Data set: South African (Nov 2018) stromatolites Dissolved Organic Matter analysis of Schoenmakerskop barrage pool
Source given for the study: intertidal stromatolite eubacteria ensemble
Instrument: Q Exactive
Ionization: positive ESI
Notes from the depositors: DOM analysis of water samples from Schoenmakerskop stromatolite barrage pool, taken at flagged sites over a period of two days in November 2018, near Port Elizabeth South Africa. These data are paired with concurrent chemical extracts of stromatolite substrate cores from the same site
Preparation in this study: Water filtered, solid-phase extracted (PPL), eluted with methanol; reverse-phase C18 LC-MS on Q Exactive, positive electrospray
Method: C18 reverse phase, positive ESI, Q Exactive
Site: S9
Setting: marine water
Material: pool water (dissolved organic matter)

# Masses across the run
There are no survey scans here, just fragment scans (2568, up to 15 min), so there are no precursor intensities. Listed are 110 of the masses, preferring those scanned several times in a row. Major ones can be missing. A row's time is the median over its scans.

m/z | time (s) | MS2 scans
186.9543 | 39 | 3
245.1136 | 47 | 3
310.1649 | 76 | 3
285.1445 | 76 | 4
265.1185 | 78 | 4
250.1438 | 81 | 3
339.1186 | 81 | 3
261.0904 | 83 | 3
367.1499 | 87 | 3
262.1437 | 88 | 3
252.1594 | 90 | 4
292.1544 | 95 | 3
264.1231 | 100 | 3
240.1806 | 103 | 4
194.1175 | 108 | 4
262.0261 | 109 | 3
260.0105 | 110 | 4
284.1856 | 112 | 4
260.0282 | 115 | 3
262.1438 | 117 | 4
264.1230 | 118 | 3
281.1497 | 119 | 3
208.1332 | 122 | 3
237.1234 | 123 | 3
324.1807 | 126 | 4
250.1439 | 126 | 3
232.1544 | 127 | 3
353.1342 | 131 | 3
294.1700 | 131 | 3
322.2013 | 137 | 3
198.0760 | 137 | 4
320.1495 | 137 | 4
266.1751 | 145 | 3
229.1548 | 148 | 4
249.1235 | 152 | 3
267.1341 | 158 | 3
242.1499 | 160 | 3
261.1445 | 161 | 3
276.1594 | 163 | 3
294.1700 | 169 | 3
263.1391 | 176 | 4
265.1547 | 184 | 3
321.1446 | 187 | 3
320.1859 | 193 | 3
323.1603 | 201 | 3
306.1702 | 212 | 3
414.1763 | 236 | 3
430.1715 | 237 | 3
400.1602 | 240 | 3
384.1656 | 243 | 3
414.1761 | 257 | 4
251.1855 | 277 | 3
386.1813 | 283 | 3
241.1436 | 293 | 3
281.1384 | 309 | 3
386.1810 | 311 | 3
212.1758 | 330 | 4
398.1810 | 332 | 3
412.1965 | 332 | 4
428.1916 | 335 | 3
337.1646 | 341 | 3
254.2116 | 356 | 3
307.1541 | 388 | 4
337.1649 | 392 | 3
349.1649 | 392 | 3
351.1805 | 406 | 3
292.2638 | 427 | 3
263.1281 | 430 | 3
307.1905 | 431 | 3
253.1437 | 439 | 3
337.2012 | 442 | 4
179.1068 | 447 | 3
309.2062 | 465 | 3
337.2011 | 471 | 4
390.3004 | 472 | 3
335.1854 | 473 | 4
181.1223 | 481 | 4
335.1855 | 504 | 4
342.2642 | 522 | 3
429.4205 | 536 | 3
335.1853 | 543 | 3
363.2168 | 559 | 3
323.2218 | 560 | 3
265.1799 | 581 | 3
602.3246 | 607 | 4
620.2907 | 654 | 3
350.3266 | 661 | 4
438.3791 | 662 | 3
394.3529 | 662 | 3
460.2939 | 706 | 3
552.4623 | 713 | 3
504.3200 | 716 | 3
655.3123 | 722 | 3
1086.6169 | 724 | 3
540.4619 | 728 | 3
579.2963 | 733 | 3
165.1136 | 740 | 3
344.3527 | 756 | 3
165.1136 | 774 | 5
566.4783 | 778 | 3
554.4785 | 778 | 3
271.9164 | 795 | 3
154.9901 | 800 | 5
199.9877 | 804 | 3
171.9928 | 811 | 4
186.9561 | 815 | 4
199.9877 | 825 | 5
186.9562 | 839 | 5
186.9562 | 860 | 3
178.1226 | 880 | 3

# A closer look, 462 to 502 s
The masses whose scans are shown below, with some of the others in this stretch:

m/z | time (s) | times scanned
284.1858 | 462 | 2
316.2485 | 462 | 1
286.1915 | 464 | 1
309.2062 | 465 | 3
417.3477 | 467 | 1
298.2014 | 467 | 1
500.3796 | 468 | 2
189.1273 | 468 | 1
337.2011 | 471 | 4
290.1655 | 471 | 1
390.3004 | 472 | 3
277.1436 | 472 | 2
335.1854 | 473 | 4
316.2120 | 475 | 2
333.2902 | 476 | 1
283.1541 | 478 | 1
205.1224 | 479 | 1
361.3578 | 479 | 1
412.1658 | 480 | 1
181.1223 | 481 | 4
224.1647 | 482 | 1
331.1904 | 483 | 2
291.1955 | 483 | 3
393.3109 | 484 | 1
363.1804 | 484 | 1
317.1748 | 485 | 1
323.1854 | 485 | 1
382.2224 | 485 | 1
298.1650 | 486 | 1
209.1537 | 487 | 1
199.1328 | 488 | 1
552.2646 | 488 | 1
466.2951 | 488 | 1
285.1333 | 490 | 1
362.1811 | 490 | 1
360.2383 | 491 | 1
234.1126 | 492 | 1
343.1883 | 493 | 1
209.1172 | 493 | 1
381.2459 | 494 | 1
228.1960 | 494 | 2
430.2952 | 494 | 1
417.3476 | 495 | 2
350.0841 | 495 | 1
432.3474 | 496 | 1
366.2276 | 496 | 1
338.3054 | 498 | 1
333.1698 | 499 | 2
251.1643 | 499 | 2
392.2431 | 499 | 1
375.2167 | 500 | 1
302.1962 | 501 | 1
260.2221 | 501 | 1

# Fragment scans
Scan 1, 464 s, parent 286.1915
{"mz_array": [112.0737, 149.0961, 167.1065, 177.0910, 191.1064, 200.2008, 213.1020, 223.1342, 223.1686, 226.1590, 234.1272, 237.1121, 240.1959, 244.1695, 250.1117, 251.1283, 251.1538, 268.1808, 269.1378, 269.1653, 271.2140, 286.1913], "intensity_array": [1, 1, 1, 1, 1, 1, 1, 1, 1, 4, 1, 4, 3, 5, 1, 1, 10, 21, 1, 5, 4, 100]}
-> Ion formula probably C17H24N3O+.
Peak assignments:
  286.1913: C17H24N3O+ precursor
  269.1653: C17H21N2O+
  268.1808: C17H22N3+
  251.1538: C17H19N2+
  244.1695: C16H22NO+
  226.1590: C16H20N+
  213.1020: C13H13N2O+
  149.0961: C10H13O+

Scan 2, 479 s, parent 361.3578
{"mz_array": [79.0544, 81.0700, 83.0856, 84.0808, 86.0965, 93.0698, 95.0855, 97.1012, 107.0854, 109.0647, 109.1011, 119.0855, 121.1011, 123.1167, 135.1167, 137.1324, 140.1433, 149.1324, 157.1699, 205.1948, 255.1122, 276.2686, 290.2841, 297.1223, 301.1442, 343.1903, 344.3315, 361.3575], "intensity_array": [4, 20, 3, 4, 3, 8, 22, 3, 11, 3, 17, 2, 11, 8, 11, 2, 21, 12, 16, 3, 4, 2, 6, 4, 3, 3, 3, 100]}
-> Ion formula probably C24H45N2+.
Peak assignments:
  361.3575: C24H45N2+ precursor
  344.3315: C24H42N+
  290.2841: C20H36N+
  276.2686: C19H34N+
  205.1948: C15H25+
  157.1699: C9H21N2+
  149.1324: C11H17+
  140.1433: C9H18N+
  137.1324: C10H17+
  135.1167: C10H15+
  123.1167: C9H15+
  121.1011: C9H13+
  119.0855: C9H11+
  109.1011: C8H13+
  107.0854: C8H11+
  97.1012: C7H13+
  95.0855: C7H11+
  93.0698: C7H9+
  86.0965: C5H12N+
  84.0808: C5H10N+
  83.0856: C6H11+
  81.0700: C6H9+
  79.0544: C6H7+

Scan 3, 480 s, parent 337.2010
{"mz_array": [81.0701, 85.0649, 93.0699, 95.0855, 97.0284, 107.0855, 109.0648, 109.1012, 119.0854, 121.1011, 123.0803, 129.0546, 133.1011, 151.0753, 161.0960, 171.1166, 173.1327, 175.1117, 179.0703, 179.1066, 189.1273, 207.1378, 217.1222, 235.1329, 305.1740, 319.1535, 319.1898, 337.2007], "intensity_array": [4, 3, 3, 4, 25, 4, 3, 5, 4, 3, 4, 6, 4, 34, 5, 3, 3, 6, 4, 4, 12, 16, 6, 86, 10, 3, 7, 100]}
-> C19H29O5+; most likely C19H28O5 as [M+H]+. No structure assigned.
Peak assignments:
  337.2007: C19H29O5+ precursor
  319.1898: C19H27O4+
  305.1740: C18H25O4+
  235.1329: C14H19O3+
  217.1222: C14H17O2+
  207.1378: C13H19O2+
  189.1273: C13H17O+
  179.1066: C11H15O2+
  179.0703: C10H11O3+
  175.1117: C12H15O+
  161.0960: C11H13O+
  151.0753: C9H11O2+
  133.1011: C10H13+
  129.0546: C6H9O3+
  123.0803: C8H11O+
  119.0854: C9H11+
  109.1012: C8H13+
  107.0855: C8H11+
  97.0284: C5H5O2+
  95.0855: C7H11+
  85.0649: C5H9O+
  81.0701: C6H9+

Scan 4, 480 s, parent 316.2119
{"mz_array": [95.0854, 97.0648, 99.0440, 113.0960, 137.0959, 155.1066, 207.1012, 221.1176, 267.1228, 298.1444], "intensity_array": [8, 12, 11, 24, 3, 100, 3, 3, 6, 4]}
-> C16H30NO5+; most likely C16H26O5 as [M+NH4]+. No structure assigned.
Peak assignments:
  155.1066: C9H15O2+
  113.0960: C7H13O+
  99.0440: C5H7O2+
  97.0648: C6H9O+
  95.0854: C7H11+

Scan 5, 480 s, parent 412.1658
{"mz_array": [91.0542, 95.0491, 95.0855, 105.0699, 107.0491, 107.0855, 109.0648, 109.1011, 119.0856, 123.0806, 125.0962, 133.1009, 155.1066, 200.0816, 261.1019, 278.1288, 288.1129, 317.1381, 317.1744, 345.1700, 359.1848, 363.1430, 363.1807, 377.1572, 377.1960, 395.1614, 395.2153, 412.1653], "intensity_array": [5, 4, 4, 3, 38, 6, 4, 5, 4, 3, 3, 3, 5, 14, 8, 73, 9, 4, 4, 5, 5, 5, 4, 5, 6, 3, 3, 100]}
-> Tentative: Coelenteramide (C25H21N3O3, [M+H]+), O=C(Cc1ccc(O)cc1)Nc1ncc(-c2ccc(O)cc2)nc1Cc1ccccc1, or a close isomer. Compound class: Benzenoids / Benzene and substituted derivatives.
Peak assignments:
  412.1653: C25H22N3O3+ precursor
  288.1129: C18H14N3O+
  278.1288: C17H16N3O+
  261.1019: C17H13N2O+
  200.0816: C11H10N3O+
  107.0491: C7H7O+
  91.0542: C7H7+

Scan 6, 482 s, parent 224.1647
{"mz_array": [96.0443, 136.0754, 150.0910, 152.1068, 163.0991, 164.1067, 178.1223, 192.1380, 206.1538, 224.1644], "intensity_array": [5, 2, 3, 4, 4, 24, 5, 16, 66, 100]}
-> C13H22NO2+; most likely C13H21NO2 as [M+H]+. No structure assigned.
Peak assignments:
  224.1644: C13H22NO2+ precursor
  206.1538: C13H20NO+
  192.1380: C12H18NO+
  178.1223: C11H16NO+
  164.1067: C10H14NO+
  152.1068: C9H14NO+
  150.0910: C9H12NO+
  96.0443: C5H6NO+

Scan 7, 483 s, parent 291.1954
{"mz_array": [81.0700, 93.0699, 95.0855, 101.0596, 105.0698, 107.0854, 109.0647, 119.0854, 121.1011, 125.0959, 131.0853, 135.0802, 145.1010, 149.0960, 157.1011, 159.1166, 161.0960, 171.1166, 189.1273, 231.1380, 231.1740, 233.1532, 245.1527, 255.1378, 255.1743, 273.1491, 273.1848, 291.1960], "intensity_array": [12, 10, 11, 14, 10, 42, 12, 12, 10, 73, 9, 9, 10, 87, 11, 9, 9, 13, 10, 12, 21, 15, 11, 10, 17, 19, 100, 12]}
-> Ion formula C18H27O3+; adduct and structure open.
Peak assignments:
  291.1960: C18H27O3+ precursor
  273.1848: C18H25O2+
  255.1743: C18H23O+
  245.1527: C16H21O2+
  233.1532: C15H21O2+
  231.1740: C16H23O+
  231.1380: C15H19O2+
  189.1273: C13H17O+
  171.1166: C13H15+
  161.0960: C11H13O+
  159.1166: C12H15+
  157.1011: C12H13+
  149.0960: C10H13O+
  145.1010: C11H13+
  135.0802: C9H11O+
  131.0853: C10H11+
  125.0959: C8H13O+
  121.1011: C9H13+
  119.0854: C9H11+
  109.0647: C7H9O+
  107.0854: C8H11+
  105.0698: C8H9+
  101.0596: C5H9O2+
  95.0855: C7H11+
  93.0699: C7H9+
  81.0700: C6H9+

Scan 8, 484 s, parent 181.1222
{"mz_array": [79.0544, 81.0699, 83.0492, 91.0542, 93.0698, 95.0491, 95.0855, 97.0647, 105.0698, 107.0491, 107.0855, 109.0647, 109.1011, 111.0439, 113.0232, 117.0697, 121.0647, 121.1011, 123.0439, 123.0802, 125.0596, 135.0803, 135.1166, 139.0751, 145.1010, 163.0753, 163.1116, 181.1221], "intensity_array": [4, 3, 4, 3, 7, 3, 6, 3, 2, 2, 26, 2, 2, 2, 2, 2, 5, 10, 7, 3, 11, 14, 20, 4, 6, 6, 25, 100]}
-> Ion formula C11H17O2+; adduct and structure open. Likely class: Benzofurans.
Peak assignments:
  181.1221: C11H17O2+ precursor
  163.1116: C11H15O+
  145.1010: C11H13+
  139.0751: C8H11O2+
  135.1166: C10H15+
  135.0803: C9H11O+
  125.0596: C7H9O2+
  123.0802: C8H11O+
  123.0439: C7H7O2+
  121.1011: C9H13+
  121.0647: C8H9O+
  117.0697: C9H9+
  111.0439: C6H7O2+
  109.1011: C8H13+
  109.0647: C7H9O+
  107.0855: C8H11+
  107.0491: C7H7O+
  105.0698: C8H9+
  97.0647: C6H9O+
  95.0855: C7H11+
  95.0491: C6H7O+
  93.0698: C7H9+
  91.0542: C7H7+
  83.0492: C5H7O+
  81.0699: C6H9+
  79.0544: C6H7+

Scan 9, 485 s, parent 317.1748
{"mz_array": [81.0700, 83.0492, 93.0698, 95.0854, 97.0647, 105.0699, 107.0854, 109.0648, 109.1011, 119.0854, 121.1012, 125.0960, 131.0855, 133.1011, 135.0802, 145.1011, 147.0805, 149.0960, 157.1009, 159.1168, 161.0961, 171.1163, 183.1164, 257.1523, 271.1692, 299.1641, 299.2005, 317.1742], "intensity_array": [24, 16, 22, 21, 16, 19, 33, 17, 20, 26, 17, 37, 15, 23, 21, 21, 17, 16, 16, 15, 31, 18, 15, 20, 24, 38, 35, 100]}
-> Ion formula C19H25O4+; adduct and structure open.
Peak assignments:
  317.1742: C19H25O4+ precursor
  299.1641: C19H23O3+
  271.1692: C18H23O2+
  183.1164: C14H15+
  171.1163: C13H15+
  161.0961: C11H13O+
  159.1168: C12H15+
  157.1009: C12H13+
  149.0960: C10H13O+
  147.0805: C10H11O+
  145.1011: C11H13+
  135.0802: C9H11O+
  133.1011: C10H13+
  131.0855: C10H11+
  125.0960: C8H13O+
  121.1012: C9H13+
  119.0854: C9H11+
  109.1011: C8H13+
  109.0648: C7H9O+
  107.0854: C8H11+
  105.0699: C8H9+
  97.0647: C6H9O+
  95.0854: C7H11+
  93.0698: C7H9+
  83.0492: C5H7O+
  81.0700: C6H9+

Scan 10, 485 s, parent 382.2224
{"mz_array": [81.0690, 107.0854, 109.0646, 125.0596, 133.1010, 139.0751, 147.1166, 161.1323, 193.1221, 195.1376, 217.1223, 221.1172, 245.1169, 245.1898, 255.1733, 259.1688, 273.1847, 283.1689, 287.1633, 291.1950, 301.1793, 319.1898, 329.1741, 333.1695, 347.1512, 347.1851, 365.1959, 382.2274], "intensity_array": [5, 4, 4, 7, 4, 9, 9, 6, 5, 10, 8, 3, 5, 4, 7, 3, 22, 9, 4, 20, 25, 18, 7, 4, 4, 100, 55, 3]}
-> C20H32NO6+; most likely C20H28O6 as [M+NH4]+. No structure assigned.
Peak assignments:
  365.1959: C20H29O6+
  347.1851: C20H27O5+
  333.1695: C19H25O5+
  329.1741: C20H25O4+
  319.1898: C19H27O4+
  301.1793: C19H25O3+
  291.1950: C18H27O3+
  283.1689: C19H23O2+
  273.1847: C18H25O2+
  255.1733: C18H23O+
  217.1223: C14H17O2+
  195.1376: C12H19O2+
  193.1221: C12H17O2+
  161.1323: C12H17+
  147.1166: C11H15+
  139.0751: C8H11O2+
  125.0596: C7H9O2+
  109.0646: C7H9O+
  81.0690: C6H9+

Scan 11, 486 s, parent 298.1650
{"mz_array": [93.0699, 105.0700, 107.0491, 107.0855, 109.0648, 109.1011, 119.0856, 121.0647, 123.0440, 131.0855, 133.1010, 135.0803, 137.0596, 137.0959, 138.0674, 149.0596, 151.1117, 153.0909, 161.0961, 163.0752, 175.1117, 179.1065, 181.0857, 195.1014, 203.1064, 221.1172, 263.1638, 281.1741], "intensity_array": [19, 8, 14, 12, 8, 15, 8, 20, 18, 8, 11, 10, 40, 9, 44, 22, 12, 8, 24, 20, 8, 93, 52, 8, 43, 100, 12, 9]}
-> C15H24NO5+; most likely C15H20O5 as [M+NH4]+. No structure assigned.
Peak assignments:
  221.1172: C13H17O3+
  203.1064: C13H15O2+
  195.1014: C11H15O3+
  181.0857: C10H13O3+
  179.1065: C11H15O2+
  175.1117: C12H15O+
  163.0752: C10H11O2+
  161.0961: C11H13O+
  153.0909: C9H13O2+
  151.1117: C10H15O+
  149.0596: C9H9O2+
  138.0674: C8H10O2+•
  137.0959: C9H13O+
  137.0596: C8H9O2+
  135.0803: C9H11O+
  133.1010: C10H13+
  131.0855: C10H11+
  123.0440: C7H7O2+
  121.0647: C8H9O+
  119.0856: C9H11+
  109.1011: C8H13+
  109.0648: C7H9O+
  107.0855: C8H11+
  107.0491: C7H7O+
  105.0700: C8H9+
  93.0699: C7H9+

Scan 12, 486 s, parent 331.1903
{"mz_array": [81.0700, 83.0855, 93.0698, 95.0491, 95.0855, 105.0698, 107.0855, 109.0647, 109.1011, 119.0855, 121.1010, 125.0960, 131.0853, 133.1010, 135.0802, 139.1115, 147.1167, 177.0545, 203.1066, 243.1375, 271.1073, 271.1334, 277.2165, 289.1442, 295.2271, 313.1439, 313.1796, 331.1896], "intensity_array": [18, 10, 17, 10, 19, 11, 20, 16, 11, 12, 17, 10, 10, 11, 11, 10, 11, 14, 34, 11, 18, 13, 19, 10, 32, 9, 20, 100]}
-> Ion formula C20H27O4+; adduct and structure open.
Peak assignments:
  331.1896: C20H27O4+ precursor
  313.1796: C20H25O3+
  289.1442: C17H21O4+
  271.1334: C17H19O3+
  243.1375: C16H19O2+
  203.1066: C13H15O2+
  177.0545: C10H9O3+
  147.1167: C11H15+
  139.1115: C9H15O+
  135.0802: C9H11O+
  133.1010: C10H13+
  131.0853: C10H11+
  125.0960: C8H13O+
  121.1010: C9H13+
  119.0855: C9H11+
  109.1011: C8H13+
  109.0647: C7H9O+
  107.0855: C8H11+
  105.0698: C8H9+
  95.0855: C7H11+
  95.0491: C6H7O+
  93.0698: C7H9+
  83.0855: C6H11+
  81.0700: C6H9+

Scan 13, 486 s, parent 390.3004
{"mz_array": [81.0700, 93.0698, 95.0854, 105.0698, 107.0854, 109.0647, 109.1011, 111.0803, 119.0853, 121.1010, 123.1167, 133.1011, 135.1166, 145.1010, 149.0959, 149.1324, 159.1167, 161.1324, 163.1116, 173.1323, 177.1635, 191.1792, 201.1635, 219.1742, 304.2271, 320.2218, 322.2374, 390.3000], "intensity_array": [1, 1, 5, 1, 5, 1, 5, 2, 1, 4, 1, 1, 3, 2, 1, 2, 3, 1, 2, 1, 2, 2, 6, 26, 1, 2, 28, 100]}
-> Ion formula C24H40NO3+; adduct and structure open.
Peak assignments:
  390.3000: C24H40NO3+ precursor
  322.2374: C19H32NO3+
  320.2218: C19H30NO3+
  219.1742: C15H23O+
  201.1635: C15H21+
  191.1792: C14H23+
  177.1635: C13H21+
  163.1116: C11H15O+
  161.1324: C12H17+
  159.1167: C12H15+
  149.1324: C11H17+
  149.0959: C10H13O+
  145.1010: C11H13+
  135.1166: C10H15+
  133.1011: C10H13+
  121.1010: C9H13+
  119.0853: C9H11+
  111.0803: C7H11O+
  109.1011: C8H13+
  109.0647: C7H9O+
  107.0854: C8H11+
  95.0854: C7H11+
  93.0698: C7H9+
  81.0700: C6H9+

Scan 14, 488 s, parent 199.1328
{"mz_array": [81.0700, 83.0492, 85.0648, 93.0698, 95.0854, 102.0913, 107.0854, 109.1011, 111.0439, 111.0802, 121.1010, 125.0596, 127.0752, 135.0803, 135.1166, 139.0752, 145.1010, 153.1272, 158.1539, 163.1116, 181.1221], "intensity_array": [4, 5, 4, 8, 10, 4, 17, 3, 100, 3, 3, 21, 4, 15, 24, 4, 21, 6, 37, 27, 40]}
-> C11H19O3+; most likely C11H18O3 as [M+H]+. No structure assigned.
Peak assignments:
  181.1221: C11H17O2+
  163.1116: C11H15O+
  153.1272: C10H17O+
  145.1010: C11H13+
  139.0752: C8H11O2+
  135.1166: C10H15+
  135.0803: C9H11O+
  125.0596: C7H9O2+
  111.0439: C6H7O2+
  107.0854: C8H11+
  95.0854: C7H11+
  93.0698: C7H9+
  85.0648: C5H9O+
  83.0492: C5H7O+

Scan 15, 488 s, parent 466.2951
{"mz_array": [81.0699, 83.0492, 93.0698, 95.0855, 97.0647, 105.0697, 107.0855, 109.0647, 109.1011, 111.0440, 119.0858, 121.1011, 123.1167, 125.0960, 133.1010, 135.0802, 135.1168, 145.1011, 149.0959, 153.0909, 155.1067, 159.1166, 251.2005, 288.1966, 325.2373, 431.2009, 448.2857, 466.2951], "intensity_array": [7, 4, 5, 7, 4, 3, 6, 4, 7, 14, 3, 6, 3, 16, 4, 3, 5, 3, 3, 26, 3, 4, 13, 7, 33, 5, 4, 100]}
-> Ion formula probably C29H40NO4+.
Peak assignments:
  466.2951: C29H40NO4+ precursor
  448.2857: C29H38NO3+
  325.2373: C19H33O4+
  288.1966: C18H26NO2+
  251.2005: C16H27O2+
  159.1166: C12H15+
  155.1067: C9H15O2+
  153.0909: C9H13O2+
  149.0959: C10H13O+
  145.1011: C11H13+
  135.1168: C10H15+
  135.0802: C9H11O+
  133.1010: C10H13+
  125.0960: C8H13O+
  123.1167: C9H15+
  121.1011: C9H13+
  119.0858: C9H11+
  111.0440: C6H7O2+
  109.1011: C8H13+
  109.0647: C7H9O+
  107.0855: C8H11+
  105.0697: C8H9+
  97.0647: C6H9O+
  95.0855: C7H11+
  93.0698: C7H9+
  83.0492: C5H7O+
  81.0699: C6H9+

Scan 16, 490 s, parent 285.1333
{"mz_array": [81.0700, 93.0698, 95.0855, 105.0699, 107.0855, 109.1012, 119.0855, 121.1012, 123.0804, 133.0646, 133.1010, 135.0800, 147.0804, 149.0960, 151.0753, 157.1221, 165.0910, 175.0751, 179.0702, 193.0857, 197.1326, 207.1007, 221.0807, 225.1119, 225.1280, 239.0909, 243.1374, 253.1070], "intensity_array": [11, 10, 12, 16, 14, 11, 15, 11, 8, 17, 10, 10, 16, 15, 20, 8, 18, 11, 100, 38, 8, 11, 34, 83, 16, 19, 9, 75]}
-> C14H21O6+; most likely C14H20O6 as [M+H]+. No structure assigned.
Peak assignments:
  253.1070: C13H17O5+
  239.0909: C12H15O5+
  225.1119: C12H17O4+
  221.0807: C12H13O4+
  207.1007: C12H15O3+
  193.0857: C11H13O3+
  179.0702: C10H11O3+
  175.0751: C11H11O2+
  165.0910: C10H13O2+
  157.1221: C9H17O2+
  151.0753: C9H11O2+
  149.0960: C10H13O+
  147.0804: C10H11O+
  135.0800: C9H11O+
  133.1010: C10H13+
  133.0646: C9H9O+
  123.0804: C8H11O+
  121.1012: C9H13+
  119.0855: C9H11+
  109.1012: C8H13+
  107.0855: C8H11+
  105.0699: C8H9+
  95.0855: C7H11+
  93.0698: C7H9+
  81.0700: C6H9+

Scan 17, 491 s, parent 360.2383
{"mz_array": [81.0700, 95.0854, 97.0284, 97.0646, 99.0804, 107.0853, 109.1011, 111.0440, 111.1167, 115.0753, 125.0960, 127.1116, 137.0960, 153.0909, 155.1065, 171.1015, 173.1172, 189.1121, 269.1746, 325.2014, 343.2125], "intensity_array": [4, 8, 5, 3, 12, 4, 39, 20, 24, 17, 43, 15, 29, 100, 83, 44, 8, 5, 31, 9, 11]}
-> Ion formula C18H34NO6+; adduct and structure open.
Peak assignments:
  343.2125: C18H31O6+
  325.2014: C18H29O5+
  269.1746: C15H25O4+
  189.1121: C9H17O4+
  173.1172: C9H17O3+
  171.1015: C9H15O3+
  155.1065: C9H15O2+
  153.0909: C9H13O2+
  137.0960: C9H13O+
  127.1116: C8H15O+
  125.0960: C8H13O+
  115.0753: C6H11O2+
  111.1167: C8H15+
  111.0440: C6H7O2+
  109.1011: C8H13+
  99.0804: C6H11O+
  97.0284: C5H5O2+
  95.0854: C7H11+
  81.0700: C6H9+

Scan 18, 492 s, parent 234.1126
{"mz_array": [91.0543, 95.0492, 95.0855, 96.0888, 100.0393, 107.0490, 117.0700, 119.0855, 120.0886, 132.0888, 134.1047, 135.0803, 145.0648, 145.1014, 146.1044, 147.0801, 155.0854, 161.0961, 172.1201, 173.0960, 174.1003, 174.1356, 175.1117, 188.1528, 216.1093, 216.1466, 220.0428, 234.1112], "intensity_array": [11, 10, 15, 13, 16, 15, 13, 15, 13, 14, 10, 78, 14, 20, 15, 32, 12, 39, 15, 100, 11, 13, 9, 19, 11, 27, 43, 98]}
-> Ion formula C13H16NO3+; adduct and structure open.
Peak assignments:
  234.1112: C13H16NO3+ precursor
  175.1117: C12H15O+
  173.0960: C12H13O+
  161.0961: C11H13O+
  155.0854: C12H11+
  147.0801: C10H11O+
  145.1014: C11H13+
  145.0648: C10H9O+
  135.0803: C9H11O+
  119.0855: C9H11+
  117.0700: C9H9+
  107.0490: C7H7O+
  100.0393: C4H6NO2+
  95.0855: C7H11+
  95.0492: C6H7O+
  91.0543: C7H7+

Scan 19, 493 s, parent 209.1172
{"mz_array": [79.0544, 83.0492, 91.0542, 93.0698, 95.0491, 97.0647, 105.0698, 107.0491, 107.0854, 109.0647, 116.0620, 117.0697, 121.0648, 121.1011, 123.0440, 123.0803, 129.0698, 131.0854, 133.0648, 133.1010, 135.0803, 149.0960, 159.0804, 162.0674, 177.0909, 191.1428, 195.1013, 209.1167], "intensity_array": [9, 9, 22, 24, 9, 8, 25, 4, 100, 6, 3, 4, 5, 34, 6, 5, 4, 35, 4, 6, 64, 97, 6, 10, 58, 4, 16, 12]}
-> Ion formula C12H17O3+; adduct and structure open.
Peak assignments:
  209.1167: C12H17O3+ precursor
  195.1013: C11H15O3+
  177.0909: C11H13O2+
  159.0804: C11H11O+
  149.0960: C10H13O+
  135.0803: C9H11O+
  133.1010: C10H13+
  131.0854: C10H11+
  123.0803: C8H11O+
  123.0440: C7H7O2+
  121.1011: C9H13+
  121.0648: C8H9O+
  117.0697: C9H9+
  109.0647: C7H9O+
  107.0854: C8H11+
  105.0698: C8H9+
  97.0647: C6H9O+
  95.0491: C6H7O+
  93.0698: C7H9+
  91.0542: C7H7+
  83.0492: C5H7O+
  79.0544: C6H7+

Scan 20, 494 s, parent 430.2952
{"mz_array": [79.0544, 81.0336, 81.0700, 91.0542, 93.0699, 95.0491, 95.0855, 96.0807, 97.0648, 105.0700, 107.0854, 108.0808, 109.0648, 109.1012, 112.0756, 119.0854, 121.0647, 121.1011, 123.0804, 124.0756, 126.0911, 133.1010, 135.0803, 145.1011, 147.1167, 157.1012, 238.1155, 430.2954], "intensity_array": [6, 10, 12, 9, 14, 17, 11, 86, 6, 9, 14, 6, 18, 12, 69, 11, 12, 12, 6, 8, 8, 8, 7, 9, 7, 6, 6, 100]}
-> Ion formula C26H40NO4+; adduct and structure open.
Peak assignments:
  430.2954: C26H40NO4+ precursor
  157.1012: C12H13+
  147.1167: C11H15+
  145.1011: C11H13+
  135.0803: C9H11O+
  133.1010: C10H13+
  126.0911: C7H12NO+
  124.0756: C7H10NO+
  123.0804: C8H11O+
  121.1011: C9H13+
  121.0647: C8H9O+
  119.0854: C9H11+
  112.0756: C6H10NO+
  109.1012: C8H13+
  109.0648: C7H9O+
  108.0808: C7H10N+
  107.0854: C8H11+
  105.0700: C8H9+
  97.0648: C6H9O+
  96.0807: C6H10N+
  95.0855: C7H11+
  95.0491: C6H7O+
  93.0699: C7H9+
  91.0542: C7H7+
  81.0700: C6H9+
  81.0336: C5H5O+
  79.0544: C6H7+

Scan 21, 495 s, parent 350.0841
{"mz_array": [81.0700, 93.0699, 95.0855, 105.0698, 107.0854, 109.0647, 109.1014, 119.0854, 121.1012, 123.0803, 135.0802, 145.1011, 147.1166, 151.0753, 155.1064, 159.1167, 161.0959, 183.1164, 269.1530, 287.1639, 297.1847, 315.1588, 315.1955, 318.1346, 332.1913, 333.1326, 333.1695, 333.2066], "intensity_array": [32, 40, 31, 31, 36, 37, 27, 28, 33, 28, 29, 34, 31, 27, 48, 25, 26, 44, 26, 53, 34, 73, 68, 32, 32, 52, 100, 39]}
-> Ion formula probably C16H23Cl3NO+.
Peak assignments:
  183.1164: C14H15+
  161.0959: C11H13O+
  159.1167: C12H15+
  147.1166: C11H15+
  145.1011: C11H13+
  135.0802: C9H11O+
  123.0803: C8H11O+
  121.1012: C9H13+
  119.0854: C9H11+
  109.1014: C8H13+
  109.0647: C7H9O+
  107.0854: C8H11+
  105.0698: C8H9+
  95.0855: C7H11+
  93.0699: C7H9+
  81.0700: C6H9+

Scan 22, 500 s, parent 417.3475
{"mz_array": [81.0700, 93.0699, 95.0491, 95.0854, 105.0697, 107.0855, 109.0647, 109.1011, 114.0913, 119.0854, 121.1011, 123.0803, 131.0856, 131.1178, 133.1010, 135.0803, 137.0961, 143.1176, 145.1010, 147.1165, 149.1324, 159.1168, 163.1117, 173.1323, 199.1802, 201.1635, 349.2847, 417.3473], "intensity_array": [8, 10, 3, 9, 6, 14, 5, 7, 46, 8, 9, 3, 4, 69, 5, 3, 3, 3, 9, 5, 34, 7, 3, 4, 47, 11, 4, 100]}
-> Ion formula probably C26H45N2O2+.
Peak assignments:
  417.3473: C26H45N2O2+ precursor
  349.2847: C21H37N2O2+
  201.1635: C15H21+
  199.1802: C11H23N2O+
  173.1323: C13H17+
  163.1117: C11H15O+
  159.1168: C12H15+
  149.1324: C11H17+
  147.1165: C11H15+
  145.1010: C11H13+
  143.1176: C7H15N2O+
  137.0961: C9H13O+
  135.0803: C9H11O+
  133.1010: C10H13+
  131.1178: C6H15N2O+
  131.0856: C10H11+
  123.0803: C8H11O+
  121.1011: C9H13+
  119.0854: C9H11+
  114.0913: C6H12NO+
  109.1011: C8H13+
  109.0647: C7H9O+
  107.0855: C8H11+
  105.0697: C8H9+
  95.0854: C7H11+
  95.0491: C6H7O+
  93.0699: C7H9+
  81.0700: C6H9+

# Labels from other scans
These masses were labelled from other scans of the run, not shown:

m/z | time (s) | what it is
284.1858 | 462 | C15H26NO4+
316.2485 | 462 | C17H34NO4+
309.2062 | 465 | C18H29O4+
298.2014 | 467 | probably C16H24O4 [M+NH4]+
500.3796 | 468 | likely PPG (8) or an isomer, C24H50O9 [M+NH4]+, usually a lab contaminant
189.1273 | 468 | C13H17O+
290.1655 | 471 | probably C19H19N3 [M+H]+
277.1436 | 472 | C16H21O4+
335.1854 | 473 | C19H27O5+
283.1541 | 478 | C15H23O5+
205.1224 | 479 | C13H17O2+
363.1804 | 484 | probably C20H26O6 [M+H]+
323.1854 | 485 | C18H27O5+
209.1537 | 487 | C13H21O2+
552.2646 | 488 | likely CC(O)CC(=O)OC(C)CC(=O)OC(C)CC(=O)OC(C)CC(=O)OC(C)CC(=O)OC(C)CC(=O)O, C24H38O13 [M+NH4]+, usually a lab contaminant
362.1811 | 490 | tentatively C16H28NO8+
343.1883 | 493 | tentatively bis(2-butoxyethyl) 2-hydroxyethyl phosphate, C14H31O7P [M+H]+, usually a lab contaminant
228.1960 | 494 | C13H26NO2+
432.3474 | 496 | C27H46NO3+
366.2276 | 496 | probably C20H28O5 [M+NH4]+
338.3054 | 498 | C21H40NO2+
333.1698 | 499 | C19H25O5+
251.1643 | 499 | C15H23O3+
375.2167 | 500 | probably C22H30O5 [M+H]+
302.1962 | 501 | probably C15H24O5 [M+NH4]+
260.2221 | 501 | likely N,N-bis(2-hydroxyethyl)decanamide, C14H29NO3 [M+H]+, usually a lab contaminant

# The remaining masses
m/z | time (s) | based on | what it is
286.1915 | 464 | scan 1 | tentatively C17H24N3O+
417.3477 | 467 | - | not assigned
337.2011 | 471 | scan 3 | probably C19H28O5 [M+H]+
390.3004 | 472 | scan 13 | C24H40NO3+
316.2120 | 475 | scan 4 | probably C16H26O5 [M+NH4]+
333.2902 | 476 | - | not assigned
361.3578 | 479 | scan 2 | tentatively C24H45N2+
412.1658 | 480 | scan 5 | tentatively Coelenteramide or an isomer, C25H21N3O3 [M+H]+
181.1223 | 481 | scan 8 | C11H17O2+
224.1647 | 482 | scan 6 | probably C13H21NO2 [M+H]+
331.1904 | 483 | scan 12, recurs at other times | C20H27O4+ (perhaps background, or a peak's tail)
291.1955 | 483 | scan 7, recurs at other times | C18H27O3+ (perhaps background, or a peak's tail)
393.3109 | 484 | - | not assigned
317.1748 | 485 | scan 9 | C19H25O4+
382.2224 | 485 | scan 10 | probably C20H28O6 [M+NH4]+
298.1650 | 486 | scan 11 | probably C15H20O5 [M+NH4]+
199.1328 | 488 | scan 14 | probably C11H18O3 [M+H]+
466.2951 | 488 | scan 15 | tentatively C29H40NO4+
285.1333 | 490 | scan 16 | probably C14H20O6 [M+H]+
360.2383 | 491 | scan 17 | C18H34NO6+
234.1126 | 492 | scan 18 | C13H16NO3+
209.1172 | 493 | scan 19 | C12H17O3+
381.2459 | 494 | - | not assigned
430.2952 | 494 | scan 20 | C26H40NO4+
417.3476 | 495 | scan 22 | tentatively C26H45N2O2+
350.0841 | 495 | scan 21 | tentatively C16H23Cl3NO+
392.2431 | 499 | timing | probably [M+NH4]+ of the molecule that gives 375.2167 (C22H30O5)

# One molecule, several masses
- At 500 s, 2 masses probably come from one molecule, C22H30O5: 375.2167 [M+H]+ and 392.2431 [M+NH4]+.